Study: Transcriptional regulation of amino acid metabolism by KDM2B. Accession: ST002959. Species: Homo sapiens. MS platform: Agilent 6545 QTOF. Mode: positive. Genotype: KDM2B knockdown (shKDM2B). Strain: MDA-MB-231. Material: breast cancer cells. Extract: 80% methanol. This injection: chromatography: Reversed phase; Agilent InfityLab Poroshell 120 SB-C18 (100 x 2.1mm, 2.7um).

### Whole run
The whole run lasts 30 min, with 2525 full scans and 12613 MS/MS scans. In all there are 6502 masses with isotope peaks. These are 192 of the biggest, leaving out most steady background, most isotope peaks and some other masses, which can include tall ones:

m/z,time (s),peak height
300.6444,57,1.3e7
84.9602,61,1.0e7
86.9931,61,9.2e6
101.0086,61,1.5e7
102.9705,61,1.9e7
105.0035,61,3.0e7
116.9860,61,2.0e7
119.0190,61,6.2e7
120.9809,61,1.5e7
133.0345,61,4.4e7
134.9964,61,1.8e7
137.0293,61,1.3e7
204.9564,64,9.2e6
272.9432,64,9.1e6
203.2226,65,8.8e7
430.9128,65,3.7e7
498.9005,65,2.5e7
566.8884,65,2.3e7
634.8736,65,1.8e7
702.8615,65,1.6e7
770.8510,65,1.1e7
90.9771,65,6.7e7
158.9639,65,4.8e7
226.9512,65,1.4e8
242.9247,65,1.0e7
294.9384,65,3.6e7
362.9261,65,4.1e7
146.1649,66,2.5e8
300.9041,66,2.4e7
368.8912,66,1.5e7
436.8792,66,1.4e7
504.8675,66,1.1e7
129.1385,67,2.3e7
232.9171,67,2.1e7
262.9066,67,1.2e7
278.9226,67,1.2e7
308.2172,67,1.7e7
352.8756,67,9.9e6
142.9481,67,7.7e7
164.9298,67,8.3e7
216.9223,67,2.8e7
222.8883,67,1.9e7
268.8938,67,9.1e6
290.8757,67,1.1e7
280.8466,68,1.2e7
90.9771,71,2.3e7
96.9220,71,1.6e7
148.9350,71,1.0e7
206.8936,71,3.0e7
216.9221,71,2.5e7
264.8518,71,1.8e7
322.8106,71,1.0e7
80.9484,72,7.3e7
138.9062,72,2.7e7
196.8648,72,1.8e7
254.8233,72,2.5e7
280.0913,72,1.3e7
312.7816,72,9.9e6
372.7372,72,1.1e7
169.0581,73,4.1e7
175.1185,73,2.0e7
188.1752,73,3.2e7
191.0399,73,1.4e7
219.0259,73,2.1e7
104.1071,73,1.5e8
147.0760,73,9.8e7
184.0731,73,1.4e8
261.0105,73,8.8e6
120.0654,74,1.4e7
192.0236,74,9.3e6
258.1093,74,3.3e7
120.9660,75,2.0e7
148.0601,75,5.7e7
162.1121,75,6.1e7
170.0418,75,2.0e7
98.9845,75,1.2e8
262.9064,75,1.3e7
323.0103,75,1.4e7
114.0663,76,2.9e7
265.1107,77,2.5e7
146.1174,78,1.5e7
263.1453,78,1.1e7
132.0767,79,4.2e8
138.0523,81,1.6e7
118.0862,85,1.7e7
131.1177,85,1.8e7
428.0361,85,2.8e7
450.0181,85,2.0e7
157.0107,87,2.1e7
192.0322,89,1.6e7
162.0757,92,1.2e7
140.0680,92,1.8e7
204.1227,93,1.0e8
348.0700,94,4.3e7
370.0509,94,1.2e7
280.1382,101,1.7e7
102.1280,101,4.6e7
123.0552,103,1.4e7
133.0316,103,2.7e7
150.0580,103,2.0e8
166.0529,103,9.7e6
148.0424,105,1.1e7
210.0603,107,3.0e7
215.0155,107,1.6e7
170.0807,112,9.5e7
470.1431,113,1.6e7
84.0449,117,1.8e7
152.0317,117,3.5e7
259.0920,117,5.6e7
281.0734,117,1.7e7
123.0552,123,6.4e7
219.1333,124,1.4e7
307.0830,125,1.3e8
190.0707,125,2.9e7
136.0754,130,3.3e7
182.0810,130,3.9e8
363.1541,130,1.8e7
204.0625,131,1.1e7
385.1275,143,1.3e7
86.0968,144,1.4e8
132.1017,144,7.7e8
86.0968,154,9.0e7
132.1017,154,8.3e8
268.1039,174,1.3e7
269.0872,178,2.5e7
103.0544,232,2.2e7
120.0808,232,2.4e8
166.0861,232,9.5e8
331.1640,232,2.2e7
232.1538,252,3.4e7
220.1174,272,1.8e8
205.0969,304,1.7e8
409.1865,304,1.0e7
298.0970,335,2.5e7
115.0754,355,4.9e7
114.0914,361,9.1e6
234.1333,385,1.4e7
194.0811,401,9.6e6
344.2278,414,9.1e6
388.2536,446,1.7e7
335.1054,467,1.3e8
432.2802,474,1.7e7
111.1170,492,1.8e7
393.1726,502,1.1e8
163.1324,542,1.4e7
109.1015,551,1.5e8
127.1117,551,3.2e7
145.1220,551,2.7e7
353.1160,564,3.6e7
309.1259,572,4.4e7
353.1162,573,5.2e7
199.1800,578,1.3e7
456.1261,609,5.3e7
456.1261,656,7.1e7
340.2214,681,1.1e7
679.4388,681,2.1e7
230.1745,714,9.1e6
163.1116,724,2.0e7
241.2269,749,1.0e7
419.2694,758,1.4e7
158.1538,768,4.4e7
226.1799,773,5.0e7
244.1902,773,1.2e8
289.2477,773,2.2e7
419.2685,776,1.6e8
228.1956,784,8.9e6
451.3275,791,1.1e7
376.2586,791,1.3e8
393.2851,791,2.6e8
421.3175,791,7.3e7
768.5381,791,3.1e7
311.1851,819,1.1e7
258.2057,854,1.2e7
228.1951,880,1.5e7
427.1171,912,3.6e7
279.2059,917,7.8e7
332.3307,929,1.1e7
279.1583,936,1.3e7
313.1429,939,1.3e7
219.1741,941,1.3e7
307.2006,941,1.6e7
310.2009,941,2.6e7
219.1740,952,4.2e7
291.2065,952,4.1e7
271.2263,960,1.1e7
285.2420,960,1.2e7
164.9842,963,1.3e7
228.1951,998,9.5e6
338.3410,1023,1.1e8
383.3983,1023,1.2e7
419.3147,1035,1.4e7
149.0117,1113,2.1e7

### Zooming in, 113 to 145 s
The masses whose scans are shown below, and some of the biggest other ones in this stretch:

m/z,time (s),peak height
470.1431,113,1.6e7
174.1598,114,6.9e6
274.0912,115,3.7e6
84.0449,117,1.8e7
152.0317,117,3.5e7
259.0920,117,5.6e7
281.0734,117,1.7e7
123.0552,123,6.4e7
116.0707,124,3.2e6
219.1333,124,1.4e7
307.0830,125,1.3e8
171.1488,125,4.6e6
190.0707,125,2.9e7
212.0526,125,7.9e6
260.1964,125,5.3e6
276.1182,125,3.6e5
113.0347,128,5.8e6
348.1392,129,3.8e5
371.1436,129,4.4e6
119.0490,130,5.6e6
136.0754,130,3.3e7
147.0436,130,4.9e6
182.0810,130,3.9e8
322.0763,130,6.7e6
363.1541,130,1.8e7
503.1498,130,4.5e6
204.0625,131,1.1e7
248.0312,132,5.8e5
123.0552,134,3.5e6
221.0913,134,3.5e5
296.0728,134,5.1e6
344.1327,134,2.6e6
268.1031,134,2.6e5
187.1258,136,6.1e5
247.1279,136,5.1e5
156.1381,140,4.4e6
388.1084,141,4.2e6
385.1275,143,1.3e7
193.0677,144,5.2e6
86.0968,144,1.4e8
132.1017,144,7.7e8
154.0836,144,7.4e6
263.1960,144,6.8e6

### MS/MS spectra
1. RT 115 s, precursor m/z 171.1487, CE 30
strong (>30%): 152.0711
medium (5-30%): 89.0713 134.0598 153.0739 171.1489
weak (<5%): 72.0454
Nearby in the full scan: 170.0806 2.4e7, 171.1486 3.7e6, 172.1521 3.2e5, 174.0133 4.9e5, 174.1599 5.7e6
The ion is C9H19N2O+. A better scan would help confirm this. Much of the strong signal is not assigned to this ion.

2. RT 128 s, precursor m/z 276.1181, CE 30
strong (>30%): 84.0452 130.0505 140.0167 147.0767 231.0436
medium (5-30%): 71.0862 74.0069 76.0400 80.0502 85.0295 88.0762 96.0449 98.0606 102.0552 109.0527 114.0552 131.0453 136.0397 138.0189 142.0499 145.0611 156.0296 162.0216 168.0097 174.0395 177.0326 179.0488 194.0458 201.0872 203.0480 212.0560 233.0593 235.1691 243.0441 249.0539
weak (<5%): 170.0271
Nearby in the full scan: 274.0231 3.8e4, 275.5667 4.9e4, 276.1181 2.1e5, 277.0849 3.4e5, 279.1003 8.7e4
The ion is C10H18N3O6+. Confidence 0.97. Class: Carboxylic acids and derivatives.
Possible structures for C10H17N3O6 [M+H]+ (probability):
- 0.07 gamma-Glutamylglutamine, NC(=O)CCC(NC(=O)CCC(N)C(=O)O)C(=O)O
- 0.05 Gln-Glu, NC(=O)CCC(N)C(=O)NC(CCC(=O)O)C(=O)O
- 0.04 NC(CCC(=O)NCC(=O)NCCC(=O)O)C(=O)O
- 0.84 other
Peaks:
- m/z 71.0862 C5H11+
- m/z 76.0400 C2H6NO2+
- m/z 80.0502 C5H6N+ (loss of C5H12N2O6)
- m/z 84.0452 C4H6NO+ (loss of C6H12N2O5)
- m/z 85.0295 C4H5O2+ (loss of C6H13N3O4)
- m/z 88.0762 C4H10NO+ (loss of C6H8N2O5)
- m/z 96.0449 C5H6NO+ (loss of C5H12N2O5)
- m/z 98.0606 C5H8NO+ (loss of C5H10N2O5)
- m/z 102.0552 C4H8NO2+ (loss of C6H10N2O4)
- m/z 109.0527 C6H7NO+•
- m/z 114.0552 C5H8NO2+ (loss of C5H10N2O4)
- m/z 130.0505 C5H8NO3+ (loss of C5H10N2O3)
- m/z 131.0453 C4H7N2O3+ (loss of C6H11NO3)
- m/z 136.0397 C7H6NO2+
- m/z 138.0189 C6H4NO3+
- m/z 142.0499 C6H8NO3+ (loss of C4H10N2O3)
- m/z 145.0611 C5H9N2O3+ (loss of C5H9NO3)
- m/z 147.0767 C5H11N2O3+ (loss of C5H7NO3)
- m/z 156.0296 C6H6NO4+ (loss of C4H12N2O2)
- m/z 174.0395 C6H8NO5+ (loss of C4H10N2O)
- m/z 194.0458 C9H8NO4+
- m/z 201.0872 C8H13N2O4+ (loss of C2H5NO2)
- m/z 212.0560 C9H10NO5+

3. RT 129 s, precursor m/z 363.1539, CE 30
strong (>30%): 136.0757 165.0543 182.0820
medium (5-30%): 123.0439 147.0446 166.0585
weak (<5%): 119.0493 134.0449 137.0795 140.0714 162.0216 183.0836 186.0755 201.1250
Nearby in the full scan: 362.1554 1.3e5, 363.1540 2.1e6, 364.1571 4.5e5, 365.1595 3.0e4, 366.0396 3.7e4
The ion is C18H23N2O6+. Confidence 1.00. Class: Carboxylic acids and derivatives.
Peaks:
- m/z 119.0493 C8H7O+
- m/z 123.0439 C7H7O2+
- m/z 136.0757 C8H10NO+
- m/z 147.0446 C9H7O2+
- m/z 165.0543 C9H9O3+ (loss of C9H14N2O3)
- m/z 182.0820 C9H12NO3+ (loss of C9H11NO3)

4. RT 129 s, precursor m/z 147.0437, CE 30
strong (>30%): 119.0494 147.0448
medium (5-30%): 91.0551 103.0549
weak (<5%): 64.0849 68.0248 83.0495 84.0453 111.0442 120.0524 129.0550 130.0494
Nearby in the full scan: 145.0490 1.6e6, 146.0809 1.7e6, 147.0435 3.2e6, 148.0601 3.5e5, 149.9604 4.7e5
The ion is C9H7O2+. May be an in-source fragment. Confidence 1.00.
Peaks:
- m/z 91.0551 C7H7+ (loss of C2O2)
- m/z 103.0549 C8H7+ (loss of CO2)
- m/z 119.0494 C8H7O+ (loss of CO)
- m/z 147.0448 precursor

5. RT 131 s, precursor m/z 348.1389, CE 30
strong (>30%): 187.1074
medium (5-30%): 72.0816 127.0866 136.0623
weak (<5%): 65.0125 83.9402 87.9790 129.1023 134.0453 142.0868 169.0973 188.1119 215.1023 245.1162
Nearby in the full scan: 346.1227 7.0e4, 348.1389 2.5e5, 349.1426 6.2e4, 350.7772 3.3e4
Ion C13H22N3O8+, likely [M+H]+ of C13H21N3O8; structure open. Confidence 0.99. Class: Polypeptides.
Possible structures for C13H21N3O8 [M+H]+ (probability):
- 0.44 Asp-Val-Asp, CC(C)C(NC(=O)C(N)CC(=O)O)C(=O)NC(CC(=O)O)C(=O)O
- 0.56 other
Peaks:
- m/z 72.0816 C4H10N+
- m/z 127.0866 C6H11N2O+
- m/z 169.0973 C8H13N2O2+ (loss of C5H9NO6)
- m/z 187.1074 C8H15N2O3+ (loss of C5H7NO5)

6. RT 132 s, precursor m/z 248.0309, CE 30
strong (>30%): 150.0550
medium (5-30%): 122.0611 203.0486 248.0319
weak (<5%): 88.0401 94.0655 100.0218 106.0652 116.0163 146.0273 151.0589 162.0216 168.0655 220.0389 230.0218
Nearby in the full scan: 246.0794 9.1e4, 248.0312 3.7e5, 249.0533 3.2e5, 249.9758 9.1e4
[M+H]+, C8H10NO6P, Cc1ncc(COP(=O)(O)O)c(C=O)c1O, Pyridoxal 5'-phosphate [level 2]. (Pyridines and derivatives).
Peaks:
- m/z 94.0655 C6H8N+ (loss of C2H3O6P)
- m/z 106.0652 C7H8N+ (loss of CH3O6P)
- m/z 122.0611 C7H8NO+ (loss of CH3O5P)
- m/z 150.0550 C8H8NO2+ (*Cc1cnc(C)c(O)c1C=O)
- m/z 168.0655 C8H10NO3+ (*OCc1cnc(C)c(O)c1C=O)
- m/z 230.0218 C8H9NO5P+ (loss of H2O)
- m/z 248.0319 precursor

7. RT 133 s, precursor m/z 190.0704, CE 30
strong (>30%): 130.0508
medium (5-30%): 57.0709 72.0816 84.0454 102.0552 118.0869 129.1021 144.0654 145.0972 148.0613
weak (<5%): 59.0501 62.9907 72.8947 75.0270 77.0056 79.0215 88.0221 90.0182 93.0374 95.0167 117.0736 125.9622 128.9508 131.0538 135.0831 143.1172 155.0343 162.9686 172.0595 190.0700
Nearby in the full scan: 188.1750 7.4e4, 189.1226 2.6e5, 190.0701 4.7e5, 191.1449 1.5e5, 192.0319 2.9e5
Ion C7H12NO5+, likely [M+H]+ of C7H11NO5; structure open. Confidence 0.98. Class: Carboxylic acids and derivatives.
Possible structures for C7H11NO5 [M+H]+ (probability):
- 0.18 N-acetyl-dl-glutamic acid, CC(=O)NC(CCC(=O)O)C(=O)O
- 0.82 other
Peaks:
- m/z 57.0709 C4H9+ (loss of C3H3NO5)
- m/z 72.0816 C4H10N+ (loss of C3H2O5)
- m/z 84.0454 C4H6NO+ (loss of C3H6O4)
- m/z 102.0552 C4H8NO2+ (loss of C3H4O3)
- m/z 118.0869 C5H12NO2+ (loss of C2O3)
- m/z 130.0508 C5H8NO3+ (loss of C2H4O2)
- m/z 144.0654 C6H10NO3+ (loss of CH2O2)
- m/z 148.0613 C5H10NO4+ (loss of C2H2O)
- m/z 190.0700 precursor

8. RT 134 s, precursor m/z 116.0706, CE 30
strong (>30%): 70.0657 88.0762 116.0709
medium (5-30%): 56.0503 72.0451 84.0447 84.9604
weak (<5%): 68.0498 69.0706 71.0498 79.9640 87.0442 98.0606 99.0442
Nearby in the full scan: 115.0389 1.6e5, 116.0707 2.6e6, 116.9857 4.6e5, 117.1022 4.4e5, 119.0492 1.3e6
Ion C5H10NO2+, likely [M+H]+ of C5H9NO2; structure open. Confidence 0.77.
Peaks:
- m/z 56.0503 C3H6N+ (loss of C2H4O2)
- m/z 70.0657 C4H8N+ (loss of CH2O2)
- m/z 71.0498 C4H7O+ (loss of CH3NO)
- m/z 72.0451 C3H6NO+ (loss of C2H4O)
- m/z 84.0447 C4H6NO+ (loss of CH4O)
- m/z 88.0762 C4H10NO+ (loss of CO)
- m/z 116.0709 precursor

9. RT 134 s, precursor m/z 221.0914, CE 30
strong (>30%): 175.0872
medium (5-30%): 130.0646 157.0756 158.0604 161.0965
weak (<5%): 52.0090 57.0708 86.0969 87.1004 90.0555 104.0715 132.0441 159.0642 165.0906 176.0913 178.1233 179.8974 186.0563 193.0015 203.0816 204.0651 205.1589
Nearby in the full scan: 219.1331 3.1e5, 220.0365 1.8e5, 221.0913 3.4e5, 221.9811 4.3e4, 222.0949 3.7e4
Ion C11H13N2O3+, likely [M+H]+ of C11H12N2O3; structure open. Confidence 0.95.
Possible structures for C11H12N2O3 [M+H]+ (probability):
- 0.37 Oxindolylalanine, NC(CC1C(=O)Nc2ccccc21)C(=O)O
- 0.04 O=C(O)C1CC2c3ccccc3NOC2N1
- 0.04 2-(3-amino-2-oxo-3,4-dihydro-1H-quinolin-4-yl)acetic acid, NC1C(=O)Nc2ccccc2C1CC(=O)O
- 0.03 O=C(O)C1CC2(O)c3ccccc3NC2N1
- 0.52 other
Peaks:
- m/z 130.0646 C9H8N+ (loss of C2H5NO3)
- m/z 132.0441 C8H6NO+ (loss of C3H7NO2)
- m/z 157.0756 C10H9N2+ (loss of CH2O2 + H2O)
- m/z 158.0604 C10H8NO+ (loss of CH5NO2)
- m/z 175.0872 C10H11N2O+ (loss of CH2O2)

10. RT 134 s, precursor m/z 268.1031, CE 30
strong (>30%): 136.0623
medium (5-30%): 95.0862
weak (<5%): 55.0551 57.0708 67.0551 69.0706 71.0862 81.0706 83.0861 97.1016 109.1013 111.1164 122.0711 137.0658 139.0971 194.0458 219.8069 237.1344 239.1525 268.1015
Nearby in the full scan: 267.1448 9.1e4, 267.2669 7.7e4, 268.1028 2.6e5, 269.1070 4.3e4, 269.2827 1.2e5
[M+H]+ of C10H13N5O4; probably Adenosine, Nc1ncnc2c1ncn2C1OC(CO)C(O)C1O or a near isomer. Confidence 0.79. Class: Purine nucleosides.
Possible structures for C10H13N5O4 [M+H]+ (probability):
- 0.40 Adenosine, Nc1ncnc2c1ncn2C1OC(CO)C(O)C1O
- 0.60 other
Peaks:
- m/z 95.0862 C7H11+ (loss of C3H3N5O4)
- m/z 136.0623 C5H6N5+ (loss of C5H8O4)

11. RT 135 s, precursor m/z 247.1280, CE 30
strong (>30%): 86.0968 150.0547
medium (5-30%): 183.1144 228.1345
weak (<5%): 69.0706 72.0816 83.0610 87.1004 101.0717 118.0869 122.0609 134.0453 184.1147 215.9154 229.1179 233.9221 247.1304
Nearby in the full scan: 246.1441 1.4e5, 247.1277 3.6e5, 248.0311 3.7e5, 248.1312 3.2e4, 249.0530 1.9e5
Ion C10H19N2O5+, likely [M+H]+ of C10H18N2O5; structure open. Confidence 0.93. Class: Carboxylic acids and derivatives.
Possible structures for C10H18N2O5 [M+H]+ (probability):
- 0.14 Ile-Asp, CCC(C)C(N)C(=O)NC(CC(=O)O)C(=O)O
- 0.12 Leu-Asp, CC(C)CC(N)C(=O)NC(CC(=O)O)C(=O)O
- 0.03 Asp-Ile, CCC(C)C(NC(=O)C(N)CC(=O)O)C(=O)O
- 0.71 other
Peaks:
- m/z 86.0968 C5H12N+ (loss of C5H7NO5)
- m/z 150.0547 C8H8NO2+
- m/z 247.1304 precursor

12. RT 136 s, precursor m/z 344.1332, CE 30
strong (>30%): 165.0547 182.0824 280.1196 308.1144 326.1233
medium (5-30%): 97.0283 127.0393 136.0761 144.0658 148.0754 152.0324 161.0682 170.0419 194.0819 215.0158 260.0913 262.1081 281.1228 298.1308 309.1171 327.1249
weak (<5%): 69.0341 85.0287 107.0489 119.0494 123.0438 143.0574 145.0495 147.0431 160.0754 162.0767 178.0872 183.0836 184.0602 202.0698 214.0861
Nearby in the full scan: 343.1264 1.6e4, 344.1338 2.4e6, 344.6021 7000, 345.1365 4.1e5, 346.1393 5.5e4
Ion C15H22NO8+, likely [M+H]+ of C15H21NO8; structure open. Confidence 0.97. Class: Carboxylic acids and derivatives.
Possible structures for C15H21NO8 [M+H]+ (probability):
- 0.15 N-(1-deoxy-fructopyranos-1-yl)-tyrosine betaine, O=C(O)C(Cc1ccc(O)cc1)NCC1(O)OCC(O)C(O)C1O
- 0.11 N-Fructosyl tyrosine, O=C(O)C(Cc1ccc(O)cc1)NCC1(O)OC(CO)C(O)C1O
- 0.03 O=C(O)C(Cc1ccc(O)cc1)NCC(=O)C(O)C(O)C(O)CO
- 0.71 other
Peaks:
- m/z 97.0283 C5H5O2+
- m/z 107.0489 C7H7O+
- m/z 127.0393 C6H7O3+
- m/z 136.0761 C8H10NO+
- m/z 144.0658 C6H10NO3+
- m/z 148.0754 C9H10NO+ (loss of C6H12O7)
- m/z 162.0767 C6H12NO4+ (loss of C9H10O4)
- m/z 165.0547 C9H9O3+ (loss of C6H13NO5)
- m/z 182.0824 C9H12NO3+ (loss of C6H10O5)
- m/z 194.0819 C10H12NO3+ (loss of C5H10O5)
- m/z 262.1081 C14H16NO4+
- m/z 280.1196 C14H18NO5+ (loss of CH2O2 + H2O)
- m/z 308.1144 C15H18NO6+ (loss of 2 H2O)

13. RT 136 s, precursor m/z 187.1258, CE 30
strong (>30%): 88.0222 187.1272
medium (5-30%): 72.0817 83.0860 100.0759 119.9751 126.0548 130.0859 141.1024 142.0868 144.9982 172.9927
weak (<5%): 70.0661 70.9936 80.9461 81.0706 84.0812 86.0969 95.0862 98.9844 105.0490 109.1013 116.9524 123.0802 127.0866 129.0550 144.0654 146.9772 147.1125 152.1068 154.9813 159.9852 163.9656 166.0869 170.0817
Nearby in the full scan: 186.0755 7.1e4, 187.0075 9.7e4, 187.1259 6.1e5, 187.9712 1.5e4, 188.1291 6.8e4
Best ion formula, uncertain: C9H19N2S+. Confidence 0.56.
Possible structures for C9H18N2S [M+H]+ (probability):
- 0.35 3-cyclohexyl-1,1-dimethylthiourea, CN(C)C(=S)NC1CCCCC1
- 0.65 other
Peaks:
- m/z 72.0817 C4H10N+ (loss of C5H9NS)
- m/z 83.0860 C6H11+ (loss of C3H8N2S)
- m/z 84.0812 C5H10N+ (loss of C4H9NS)
- m/z 88.0222 C3H6NS+ (loss of C6H13N)
- m/z 109.1013 C8H13+ (loss of CH6N2S)
- m/z 187.1272 precursor

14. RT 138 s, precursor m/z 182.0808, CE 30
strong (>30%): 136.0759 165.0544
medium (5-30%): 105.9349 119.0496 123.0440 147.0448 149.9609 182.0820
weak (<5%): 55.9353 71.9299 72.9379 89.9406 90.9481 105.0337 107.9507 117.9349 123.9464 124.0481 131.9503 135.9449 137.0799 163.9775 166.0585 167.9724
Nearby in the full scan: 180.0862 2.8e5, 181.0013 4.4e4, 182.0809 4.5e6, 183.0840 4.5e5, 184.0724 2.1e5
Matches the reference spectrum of Tyrosine. Formula C9H11NO3, ion [M+H]+, structure NC(Cc1ccc(O)cc1)C(=O)O. Belongs to Carboxylic acids and derivatives.
Peaks:
- m/z 119.0496 C8H7O+ (loss of CH5NO2)
- m/z 123.0440 C7H7O2+ (loss of C2H5NO)
- m/z 136.0759 C8H10NO+ (loss of CH2O2)
- m/z 147.0448 C9H7O2+ (loss of H2O + NH3)
- m/z 165.0544 C9H9O3+ (loss of NH3)
- m/z 182.0820 precursor

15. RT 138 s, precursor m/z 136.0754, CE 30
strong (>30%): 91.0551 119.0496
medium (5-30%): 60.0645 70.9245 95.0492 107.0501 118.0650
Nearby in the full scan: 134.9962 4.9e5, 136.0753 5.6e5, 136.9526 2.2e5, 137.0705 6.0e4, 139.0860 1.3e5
Elutes with scan 14, which has this ion among its fragments, so it may be a piece formed before the scan. Going by this scan only: The ion is C8H10NO+. May be an in-source fragment. Confidence 1.00.
Peaks:
- m/z 91.0551 C7H7+ (loss of CH3NO)
- m/z 95.0492 C6H7O+ (loss of C2H3N)
- m/z 107.0501 C7H7O+ (loss of CH3N)
- m/z 118.0650 C8H8N+ (loss of H2O)
- m/z 119.0496 C8H7O+ (loss of NH3)

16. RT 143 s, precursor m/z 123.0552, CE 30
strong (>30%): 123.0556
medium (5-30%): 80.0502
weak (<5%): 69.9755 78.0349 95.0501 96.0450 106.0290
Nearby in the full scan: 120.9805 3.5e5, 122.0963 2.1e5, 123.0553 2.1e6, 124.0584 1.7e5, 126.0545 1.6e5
[M+H]+ of C6H6N2O, probably Nicotinamide, NC(=O)c1cccnc1. Confidence 0.87. Class: Pyridines and derivatives.
Possible structures for C6H6N2O [M+H]+ (probability):
- 0.87 Nicotinamide, NC(=O)c1cccnc1
- 0.13 other
Peaks:
- m/z 78.0349 C5H4N+ (loss of CH3NO)
- m/z 80.0502 C5H6N+ (loss of HNCO)
- m/z 96.0450 C5H6NO+ (loss of HCN)
- m/z 106.0290 C6H4NO+ (loss of NH3)
- m/z 123.0556 precursor

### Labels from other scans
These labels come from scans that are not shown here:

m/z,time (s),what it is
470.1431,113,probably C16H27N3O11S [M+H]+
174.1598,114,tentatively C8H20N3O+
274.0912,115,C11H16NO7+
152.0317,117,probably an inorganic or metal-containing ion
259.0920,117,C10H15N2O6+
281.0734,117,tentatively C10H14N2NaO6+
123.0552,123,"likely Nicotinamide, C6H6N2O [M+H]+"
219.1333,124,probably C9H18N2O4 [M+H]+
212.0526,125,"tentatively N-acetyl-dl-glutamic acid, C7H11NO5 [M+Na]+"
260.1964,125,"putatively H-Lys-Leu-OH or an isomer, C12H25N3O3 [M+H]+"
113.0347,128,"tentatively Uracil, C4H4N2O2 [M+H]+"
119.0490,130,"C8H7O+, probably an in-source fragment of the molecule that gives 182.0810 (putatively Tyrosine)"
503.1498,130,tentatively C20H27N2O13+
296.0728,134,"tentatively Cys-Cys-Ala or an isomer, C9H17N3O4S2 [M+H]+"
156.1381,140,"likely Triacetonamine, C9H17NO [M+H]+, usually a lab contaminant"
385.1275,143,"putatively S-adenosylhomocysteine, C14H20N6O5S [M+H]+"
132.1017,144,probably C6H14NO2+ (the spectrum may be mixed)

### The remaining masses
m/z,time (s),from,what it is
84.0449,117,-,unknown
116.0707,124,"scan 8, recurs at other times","probably C5H9NO2 [M+H]+ (perhaps background, or a peak's tail)"
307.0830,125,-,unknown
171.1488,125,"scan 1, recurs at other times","probably C9H19N2O+ (the spectrum may be mixed) (perhaps background, or a peak's tail)"
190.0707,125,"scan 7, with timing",probably [M+H]+ of the molecule that gives 212.0526 (tentatively N-acetyl-dl-glutamic acid)
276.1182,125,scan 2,C10H18N3O6+
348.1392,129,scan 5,probably C13H21N3O8 [M+H]+
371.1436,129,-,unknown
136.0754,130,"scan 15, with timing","C8H10NO+, probably an in-source fragment of the molecule that gives 182.0810 (putatively Tyrosine)"
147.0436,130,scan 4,C9H7O2+
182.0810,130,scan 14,"putatively Tyrosine, C9H11NO3 [M+H]+"
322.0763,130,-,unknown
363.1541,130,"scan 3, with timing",probably [2M+H]+ of the molecule that gives 182.0810 (putatively Tyrosine)
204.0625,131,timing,probably [M+Na]+ of the molecule that gives 182.0810 (putatively Tyrosine)
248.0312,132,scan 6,"putatively Pyridoxal 5'-phosphate, C8H10NO6P [M+H]+"
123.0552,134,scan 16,"likely Nicotinamide, C6H6N2O [M+H]+"
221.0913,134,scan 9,probably C11H12N2O3 [M+H]+
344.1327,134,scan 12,probably C15H21NO8 [M+H]+
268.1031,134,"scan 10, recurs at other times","likely Adenosine or an isomer, C10H13N5O4 [M+H]+ (perhaps background, or a peak's tail)"
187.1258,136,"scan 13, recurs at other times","tentatively C9H19N2S+ (perhaps background, or a peak's tail)"
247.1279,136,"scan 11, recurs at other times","probably C10H18N2O5 [M+H]+ (perhaps background, or a peak's tail)"
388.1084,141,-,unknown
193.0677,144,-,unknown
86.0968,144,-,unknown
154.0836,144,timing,probably [M+Na]+ of the molecule that gives 132.1017 (C6H13NO2)
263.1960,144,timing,probably [2M+H]+ of the molecule that gives 132.1017 (C6H13NO2)

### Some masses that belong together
- At 125 s, 2 masses probably come from one molecule, tentatively N-acetyl-dl-glutamic acid (C7H11NO5): 212.0526 [M+Na]+ and 190.0707 [M+H]+.
- At 130 s, 5 masses probably come from one molecule, putatively Tyrosine (C9H11NO3): 182.0810 [M+H]+, 204.0625 [M+Na]+, 363.1541 [2M+H]+, 119.0490 fragment and 136.0754 fragment.
- At 144 s, 3 masses probably come from one molecule, C6H13NO2: 132.1017 [M+H]+, 154.0836 [M+Na]+ and 263.1960 [2M+H]+.